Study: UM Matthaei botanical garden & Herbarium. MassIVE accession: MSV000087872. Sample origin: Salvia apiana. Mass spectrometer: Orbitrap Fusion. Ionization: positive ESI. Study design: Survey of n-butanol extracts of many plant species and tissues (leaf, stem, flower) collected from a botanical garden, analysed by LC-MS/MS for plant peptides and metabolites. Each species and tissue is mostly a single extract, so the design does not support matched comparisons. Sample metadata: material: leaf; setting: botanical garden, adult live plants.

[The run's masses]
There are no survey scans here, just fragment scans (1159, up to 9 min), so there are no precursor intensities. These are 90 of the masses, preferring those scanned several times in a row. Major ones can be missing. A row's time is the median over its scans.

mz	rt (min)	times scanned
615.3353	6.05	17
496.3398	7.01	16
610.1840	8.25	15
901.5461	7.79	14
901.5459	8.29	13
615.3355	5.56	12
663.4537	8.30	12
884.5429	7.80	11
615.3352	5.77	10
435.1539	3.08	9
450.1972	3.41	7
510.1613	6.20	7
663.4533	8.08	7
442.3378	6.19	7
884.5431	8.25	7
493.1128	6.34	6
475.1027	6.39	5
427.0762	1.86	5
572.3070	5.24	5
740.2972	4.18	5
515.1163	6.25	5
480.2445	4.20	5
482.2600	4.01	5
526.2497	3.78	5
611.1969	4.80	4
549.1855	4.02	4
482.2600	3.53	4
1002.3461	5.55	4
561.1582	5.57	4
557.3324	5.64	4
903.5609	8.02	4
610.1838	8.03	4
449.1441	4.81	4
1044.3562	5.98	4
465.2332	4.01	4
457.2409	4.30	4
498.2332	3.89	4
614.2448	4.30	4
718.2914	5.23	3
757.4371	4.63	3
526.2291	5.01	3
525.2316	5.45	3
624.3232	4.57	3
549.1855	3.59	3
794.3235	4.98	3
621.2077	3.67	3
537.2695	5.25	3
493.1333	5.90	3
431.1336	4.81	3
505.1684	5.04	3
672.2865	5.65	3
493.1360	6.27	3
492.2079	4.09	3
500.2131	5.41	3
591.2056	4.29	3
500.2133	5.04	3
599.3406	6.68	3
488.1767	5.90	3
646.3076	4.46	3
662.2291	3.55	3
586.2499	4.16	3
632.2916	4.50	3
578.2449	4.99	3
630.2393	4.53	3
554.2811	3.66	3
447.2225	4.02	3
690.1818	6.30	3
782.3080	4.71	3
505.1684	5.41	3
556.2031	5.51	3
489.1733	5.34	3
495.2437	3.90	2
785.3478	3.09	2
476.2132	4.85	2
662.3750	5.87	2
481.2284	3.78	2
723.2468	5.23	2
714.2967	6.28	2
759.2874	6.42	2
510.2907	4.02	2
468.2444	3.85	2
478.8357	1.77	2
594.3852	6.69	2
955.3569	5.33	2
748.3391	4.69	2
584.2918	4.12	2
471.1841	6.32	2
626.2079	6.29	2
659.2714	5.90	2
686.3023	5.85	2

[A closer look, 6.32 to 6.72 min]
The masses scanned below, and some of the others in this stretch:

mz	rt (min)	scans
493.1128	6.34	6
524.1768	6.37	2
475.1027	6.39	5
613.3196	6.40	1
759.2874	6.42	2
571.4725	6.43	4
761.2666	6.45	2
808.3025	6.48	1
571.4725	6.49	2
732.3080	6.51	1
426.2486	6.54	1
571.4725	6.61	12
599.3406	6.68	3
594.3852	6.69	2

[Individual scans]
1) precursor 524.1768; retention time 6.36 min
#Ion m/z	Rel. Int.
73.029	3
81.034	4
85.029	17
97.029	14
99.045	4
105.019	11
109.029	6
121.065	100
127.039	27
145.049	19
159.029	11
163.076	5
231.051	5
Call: Ion C24H30NO12+, likely [M+NH4]+ of C24H26O12; structure open. (p = 0.89).
Peaks:
- 85.029 C4H5O2+
- 97.029 C5H5O2+
- 105.019 C3H5O4+
- 109.029 C6H5O2+
- 121.065 C8H9O+
- 127.039 C6H7O3+
- 145.049 C6H9O4+
- 159.029 C6H7O5+
- 163.076 C10H11O2+
- 231.051 C9H11O7+

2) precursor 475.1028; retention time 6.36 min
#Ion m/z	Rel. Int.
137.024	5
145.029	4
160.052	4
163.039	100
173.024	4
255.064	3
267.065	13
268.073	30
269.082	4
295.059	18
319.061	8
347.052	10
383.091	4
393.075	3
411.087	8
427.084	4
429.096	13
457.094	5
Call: Ion formula probably C26H19O9+. (p = 0.51).
Peaks:
- 137.024 C7H5O3+
- 163.039 C9H7O3+
- 267.065 C16H11O4+
- 268.073 C16H12O4+•
- 295.059 C17H11O5+ loss of C9H8O4
- 319.061 C19H11O5+ loss of C7H8O4
- 383.091 C24H15O5+ loss of C2H4O4
- 411.087 C25H15O6+ loss of CH2O2 + H2O
- 429.096 C25H17O7+ loss of CH2O2
- 457.094 C26H17O8+ loss of H2O

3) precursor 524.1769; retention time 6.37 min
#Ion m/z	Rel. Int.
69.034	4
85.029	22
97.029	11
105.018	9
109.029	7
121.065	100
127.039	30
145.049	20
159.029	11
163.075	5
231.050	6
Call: Ion C24H30NO12+, likely [M+NH4]+ of C24H26O12; structure open. (p = 0.90).
Peaks:
- 85.029 C4H5O2+
- 97.029 C5H5O2+
- 105.018 C3H5O4+
- 109.029 C6H5O2+
- 121.065 C8H9O+
- 127.039 C6H7O3+
- 145.049 C6H9O4+
- 159.029 C6H7O5+
- 163.075 C10H11O2+
- 231.050 C9H11O7+

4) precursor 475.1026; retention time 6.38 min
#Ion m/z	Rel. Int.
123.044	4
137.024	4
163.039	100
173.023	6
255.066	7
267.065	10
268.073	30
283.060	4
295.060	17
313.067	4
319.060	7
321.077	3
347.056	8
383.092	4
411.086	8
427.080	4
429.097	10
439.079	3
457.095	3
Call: Ion formula probably C26H19O9+. (p = 0.51).
Peaks:
- 137.024 C7H5O3+
- 163.039 C9H7O3+
- 255.066 C15H11O4+
- 267.065 C16H11O4+
- 268.073 C16H12O4+•
- 295.060 C17H11O5+ loss of C9H8O4
- 319.060 C19H11O5+ loss of C7H8O4
- 347.056 C20H11O6+ loss of C6H8O3
- 411.086 C25H15O6+ loss of CH2O2 + H2O
- 429.097 C25H17O7+ loss of CH2O2

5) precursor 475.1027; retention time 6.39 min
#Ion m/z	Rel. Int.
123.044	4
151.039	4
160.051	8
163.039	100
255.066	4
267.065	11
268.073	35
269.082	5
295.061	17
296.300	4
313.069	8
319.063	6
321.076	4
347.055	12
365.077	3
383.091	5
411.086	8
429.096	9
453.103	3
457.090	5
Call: Ion formula probably C26H19O9+. (p = 0.51).
Peaks:
- 123.044 C7H7O2+
- 163.039 C9H7O3+
- 255.066 C15H11O4+
- 267.065 C16H11O4+
- 268.073 C16H12O4+•
- 269.082 C16H13O4+
- 295.061 C17H11O5+ loss of C9H8O4
- 321.076 C19H13O5+ loss of C7H6O4
- 347.055 C20H11O6+ loss of C6H8O3
- 383.091 C24H15O5+ loss of C2H4O4
- 411.086 C25H15O6+ loss of CH2O2 + H2O
- 429.096 C25H17O7+ loss of CH2O2
- 457.090 C26H17O8+ loss of H2O

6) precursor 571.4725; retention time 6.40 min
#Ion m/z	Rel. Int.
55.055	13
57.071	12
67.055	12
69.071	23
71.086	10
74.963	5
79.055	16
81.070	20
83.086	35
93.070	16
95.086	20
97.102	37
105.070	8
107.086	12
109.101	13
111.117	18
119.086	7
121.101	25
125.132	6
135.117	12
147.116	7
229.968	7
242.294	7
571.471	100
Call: Ion formula probably C37H63O4+.
Peaks:
- 55.055 C4H7+
- 57.071 C4H9+
- 67.055 C5H7+
- 69.071 C5H9+
- 71.086 C5H11+
- 79.055 C6H7+
- 81.070 C6H9+
- 83.086 C6H11+
- 93.070 C7H9+
- 95.086 C7H11+
- 97.102 C7H13+
- 105.070 C8H9+
- 107.086 C8H11+
- 109.101 C8H13+
- 111.117 C8H15+
- 119.086 C9H11+
- 121.101 C9H13+
- 125.132 C9H17+
- 135.117 C10H15+
- 147.116 C11H15+
- 571.471 C37H63O4+ precursor

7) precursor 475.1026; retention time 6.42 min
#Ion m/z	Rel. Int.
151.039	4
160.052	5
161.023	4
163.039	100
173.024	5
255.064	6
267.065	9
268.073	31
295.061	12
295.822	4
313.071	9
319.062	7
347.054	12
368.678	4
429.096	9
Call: Ion formula probably C26H19O9+. (p = 0.51).
Peaks:
- 151.039 C8H7O3+
- 161.023 C9H5O3+
- 163.039 C9H7O3+
- 255.064 C15H11O4+
- 267.065 C16H11O4+
- 268.073 C16H12O4+•
- 295.061 C17H11O5+ loss of C9H8O4
- 313.071 C17H13O6+ loss of C9H6O3
- 319.062 C19H11O5+ loss of C7H8O4
- 347.054 C20H11O6+ loss of C6H8O3
- 429.096 C25H17O7+ loss of CH2O2

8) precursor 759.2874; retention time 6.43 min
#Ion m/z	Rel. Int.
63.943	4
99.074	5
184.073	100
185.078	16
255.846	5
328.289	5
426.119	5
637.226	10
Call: Formula candidates: C42H44N2NaO10+ 0.68. If right, neutral C42H44N2O10, [M+Na]+.

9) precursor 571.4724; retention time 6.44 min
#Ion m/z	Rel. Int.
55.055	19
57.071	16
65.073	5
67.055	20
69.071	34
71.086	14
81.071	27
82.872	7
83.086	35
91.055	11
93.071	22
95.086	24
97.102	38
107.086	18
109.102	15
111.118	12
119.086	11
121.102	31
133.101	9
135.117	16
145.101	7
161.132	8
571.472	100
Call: Ion formula probably C37H63O4+.
Peaks:
- 55.055 C4H7+
- 57.071 C4H9+
- 67.055 C5H7+
- 69.071 C5H9+
- 71.086 C5H11+
- 81.071 C6H9+
- 83.086 C6H11+
- 91.055 C7H7+
- 93.071 C7H9+
- 95.086 C7H11+
- 97.102 C7H13+
- 107.086 C8H11+
- 109.102 C8H13+
- 111.118 C8H15+
- 119.086 C9H11+
- 121.102 C9H13+
- 133.101 C10H13+
- 135.117 C10H15+
- 145.101 C11H13+
- 161.132 C12H17+
- 571.472 C37H63O4+ precursor

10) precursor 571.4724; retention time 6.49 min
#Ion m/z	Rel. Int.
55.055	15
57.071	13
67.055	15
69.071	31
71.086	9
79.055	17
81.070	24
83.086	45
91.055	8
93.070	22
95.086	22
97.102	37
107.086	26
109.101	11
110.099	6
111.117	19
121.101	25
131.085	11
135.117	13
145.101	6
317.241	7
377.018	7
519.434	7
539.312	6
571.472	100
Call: Ion formula probably C37H63O4+.
Peaks:
- 55.055 C4H7+
- 57.071 C4H9+
- 67.055 C5H7+
- 69.071 C5H9+
- 71.086 C5H11+
- 79.055 C6H7+
- 81.070 C6H9+
- 83.086 C6H11+
- 91.055 C7H7+
- 93.070 C7H9+
- 95.086 C7H11+
- 97.102 C7H13+
- 107.086 C8H11+
- 109.101 C8H13+
- 111.117 C8H15+
- 121.101 C9H13+
- 131.085 C10H11+
- 135.117 C10H15+
- 145.101 C11H13+
- 571.472 C37H63O4+ precursor

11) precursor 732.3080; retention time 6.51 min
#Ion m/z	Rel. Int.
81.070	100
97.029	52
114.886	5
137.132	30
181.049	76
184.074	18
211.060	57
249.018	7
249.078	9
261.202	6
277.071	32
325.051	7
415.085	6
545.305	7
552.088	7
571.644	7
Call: Formula candidates: C33H50NO17+ 0.67. If right, neutral C33H46O17, [M+NH4]+. Under C33H50NO17+: fragments: 277.071 C14H13O6+, 211.060 C10H11O5+, 181.049 C9H9O4+, 137.132 C10H17+, 97.029 C5H5O2+, 81.070 C6H9+.

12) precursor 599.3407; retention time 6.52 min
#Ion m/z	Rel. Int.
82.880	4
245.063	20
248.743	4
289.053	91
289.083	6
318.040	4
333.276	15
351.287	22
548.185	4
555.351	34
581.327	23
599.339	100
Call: Ion formula probably C29H52NaO11+. This ion alone may not settle the call. (p = 0.60).
Peaks:
- 245.063 C8H14NaO7+
- 289.053 C9H14NaO9+
- 333.276 C20H38NaO2+
- 351.287 C20H40NaO3+
- 555.351 C28H52NaO9+ loss of CO2
- 581.327 C29H50NaO10+ loss of H2O
- 599.339 C29H52NaO11+ precursor

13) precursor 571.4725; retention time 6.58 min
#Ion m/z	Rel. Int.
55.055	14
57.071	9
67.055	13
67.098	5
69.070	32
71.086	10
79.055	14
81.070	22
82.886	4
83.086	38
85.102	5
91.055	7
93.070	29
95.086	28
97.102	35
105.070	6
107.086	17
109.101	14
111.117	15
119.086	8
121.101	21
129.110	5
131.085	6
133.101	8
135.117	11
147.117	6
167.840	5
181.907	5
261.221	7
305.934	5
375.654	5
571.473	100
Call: The ion is C37H63O4+. (p = 0.99). Likely class: Glycerolipids.
Peaks:
- 55.055 C4H7+
- 57.071 C4H9+
- 67.055 C5H7+
- 69.070 C5H9+
- 71.086 C5H11+
- 79.055 C6H7+
- 81.070 C6H9+
- 83.086 C6H11+
- 85.102 C6H13+
- 91.055 C7H7+
- 93.070 C7H9+
- 95.086 C7H11+
- 97.102 C7H13+
- 105.070 C8H9+
- 107.086 C8H11+
- 109.101 C8H13+
- 111.117 C8H15+
- 119.086 C9H11+
- 121.101 C9H13+
- 131.085 C10H11+
- 133.101 C10H13+
- 135.117 C10H15+
- 147.117 C11H15+
- 261.221 C18H29O+
- 571.473 C37H63O4+ precursor

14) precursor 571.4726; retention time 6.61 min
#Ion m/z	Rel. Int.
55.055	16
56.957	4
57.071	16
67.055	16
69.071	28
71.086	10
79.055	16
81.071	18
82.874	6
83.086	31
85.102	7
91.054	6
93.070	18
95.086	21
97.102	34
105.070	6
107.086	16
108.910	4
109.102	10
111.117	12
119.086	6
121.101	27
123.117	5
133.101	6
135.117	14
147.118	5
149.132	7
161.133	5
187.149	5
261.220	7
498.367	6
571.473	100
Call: The ion is C37H63O4+. (p = 0.99). Likely class: Glycerolipids.
Peaks:
- 55.055 C4H7+
- 57.071 C4H9+
- 67.055 C5H7+
- 69.071 C5H9+
- 71.086 C5H11+
- 79.055 C6H7+
- 81.071 C6H9+
- 83.086 C6H11+
- 85.102 C6H13+
- 91.054 C7H7+
- 93.070 C7H9+
- 95.086 C7H11+
- 97.102 C7H13+
- 105.070 C8H9+
- 107.086 C8H11+
- 109.102 C8H13+
- 111.117 C8H15+
- 119.086 C9H11+
- 121.101 C9H13+
- 123.117 C9H15+
- 133.101 C10H13+
- 135.117 C10H15+
- 147.118 C11H15+
- 149.132 C11H17+
- 161.133 C12H17+
- 187.149 C14H19+
- 261.220 C18H29O+
- 571.473 C37H63O4+ precursor

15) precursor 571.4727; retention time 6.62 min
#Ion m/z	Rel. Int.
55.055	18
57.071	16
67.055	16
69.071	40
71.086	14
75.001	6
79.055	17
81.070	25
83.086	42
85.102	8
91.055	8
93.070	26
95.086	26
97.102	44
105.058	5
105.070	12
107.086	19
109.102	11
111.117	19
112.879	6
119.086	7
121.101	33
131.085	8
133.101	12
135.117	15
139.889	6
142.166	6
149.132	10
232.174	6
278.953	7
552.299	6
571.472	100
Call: The ion is C37H63O4+. (p = 0.99). Likely class: Glycerolipids.
Peaks:
- 55.055 C4H7+
- 57.071 C4H9+
- 67.055 C5H7+
- 69.071 C5H9+
- 71.086 C5H11+
- 79.055 C6H7+
- 81.070 C6H9+
- 83.086 C6H11+
- 85.102 C6H13+
- 91.055 C7H7+
- 93.070 C7H9+
- 95.086 C7H11+
- 97.102 C7H13+
- 105.070 C8H9+
- 107.086 C8H11+
- 109.102 C8H13+
- 111.117 C8H15+
- 119.086 C9H11+
- 121.101 C9H13+
- 131.085 C10H11+
- 133.101 C10H13+
- 135.117 C10H15+
- 149.132 C11H17+
- 571.472 C37H63O4+ precursor

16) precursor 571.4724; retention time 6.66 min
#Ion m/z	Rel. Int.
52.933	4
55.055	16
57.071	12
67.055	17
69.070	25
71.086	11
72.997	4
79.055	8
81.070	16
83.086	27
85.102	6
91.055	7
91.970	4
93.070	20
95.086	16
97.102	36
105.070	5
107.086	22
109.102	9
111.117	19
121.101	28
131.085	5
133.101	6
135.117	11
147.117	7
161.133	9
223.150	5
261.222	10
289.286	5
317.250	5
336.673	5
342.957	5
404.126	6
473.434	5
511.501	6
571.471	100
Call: The ion is C37H63O4+. (p = 0.99). Likely class: Glycerolipids.
Peaks:
- 55.055 C4H7+
- 57.071 C4H9+
- 67.055 C5H7+
- 69.070 C5H9+
- 71.086 C5H11+
- 79.055 C6H7+
- 81.070 C6H9+
- 83.086 C6H11+
- 85.102 C6H13+
- 91.055 C7H7+
- 93.070 C7H9+
- 95.086 C7H11+
- 97.102 C7H13+
- 105.070 C8H9+
- 107.086 C8H11+
- 109.102 C8H13+
- 111.117 C8H15+
- 121.101 C9H13+
- 131.085 C10H11+
- 133.101 C10H13+
- 135.117 C10H15+
- 147.117 C11H15+
- 161.133 C12H17+
- 261.222 C18H29O+
- 473.434 C32H57O2+ loss of C5H6O2
- 571.471 C37H63O4+ precursor

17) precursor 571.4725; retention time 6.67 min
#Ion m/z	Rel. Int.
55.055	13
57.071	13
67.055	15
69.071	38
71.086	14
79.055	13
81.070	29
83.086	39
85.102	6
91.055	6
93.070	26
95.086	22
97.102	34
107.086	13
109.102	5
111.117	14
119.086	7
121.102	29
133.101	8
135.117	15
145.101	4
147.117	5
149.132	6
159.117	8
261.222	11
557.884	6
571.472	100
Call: The ion is C37H63O4+. (p = 0.99). Likely class: Glycerolipids.
Peaks:
- 55.055 C4H7+
- 57.071 C4H9+
- 67.055 C5H7+
- 69.071 C5H9+
- 71.086 C5H11+
- 79.055 C6H7+
- 81.070 C6H9+
- 83.086 C6H11+
- 85.102 C6H13+
- 91.055 C7H7+
- 93.070 C7H9+
- 95.086 C7H11+
- 97.102 C7H13+
- 107.086 C8H11+
- 109.102 C8H13+
- 111.117 C8H15+
- 119.086 C9H11+
- 121.102 C9H13+
- 133.101 C10H13+
- 135.117 C10H15+
- 145.101 C11H13+
- 147.117 C11H15+
- 149.132 C11H17+
- 159.117 C12H15+
- 261.222 C18H29O+
- 571.472 C37H63O4+ precursor

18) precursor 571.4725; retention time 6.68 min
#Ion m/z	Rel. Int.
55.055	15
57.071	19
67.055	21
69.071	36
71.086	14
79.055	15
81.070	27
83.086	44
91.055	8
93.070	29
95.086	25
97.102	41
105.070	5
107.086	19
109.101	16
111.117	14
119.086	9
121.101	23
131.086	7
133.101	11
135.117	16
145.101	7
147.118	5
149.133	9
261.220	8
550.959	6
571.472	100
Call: The ion is C37H63O4+. (p = 0.99). Likely class: Glycerolipids.
Peaks:
- 55.055 C4H7+
- 57.071 C4H9+
- 67.055 C5H7+
- 69.071 C5H9+
- 71.086 C5H11+
- 79.055 C6H7+
- 81.070 C6H9+
- 83.086 C6H11+
- 91.055 C7H7+
- 93.070 C7H9+
- 95.086 C7H11+
- 97.102 C7H13+
- 105.070 C8H9+
- 107.086 C8H11+
- 109.101 C8H13+
- 111.117 C8H15+
- 119.086 C9H11+
- 121.101 C9H13+
- 131.086 C10H11+
- 133.101 C10H13+
- 135.117 C10H15+
- 145.101 C11H13+
- 149.133 C11H17+
- 261.220 C18H29O+
- 571.472 C37H63O4+ precursor

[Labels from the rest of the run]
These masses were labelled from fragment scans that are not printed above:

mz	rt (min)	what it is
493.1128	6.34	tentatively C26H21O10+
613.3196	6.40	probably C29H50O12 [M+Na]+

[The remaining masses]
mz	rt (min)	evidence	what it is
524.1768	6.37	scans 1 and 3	probably C24H26O12 [M+NH4]+
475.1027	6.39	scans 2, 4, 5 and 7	tentatively C26H19O9+
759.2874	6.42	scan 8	unlabelled
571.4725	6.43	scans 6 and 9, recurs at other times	tentatively C37H63O4+ (perhaps background, or a peak's tail)
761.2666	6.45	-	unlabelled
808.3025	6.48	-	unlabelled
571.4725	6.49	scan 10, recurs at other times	tentatively C37H63O4+ (perhaps background, or a peak's tail)
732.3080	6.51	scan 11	unlabelled
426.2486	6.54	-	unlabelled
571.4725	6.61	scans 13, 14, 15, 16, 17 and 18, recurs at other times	C37H63O4+ (perhaps background, or a peak's tail)
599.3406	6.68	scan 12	tentatively C29H52NaO11+
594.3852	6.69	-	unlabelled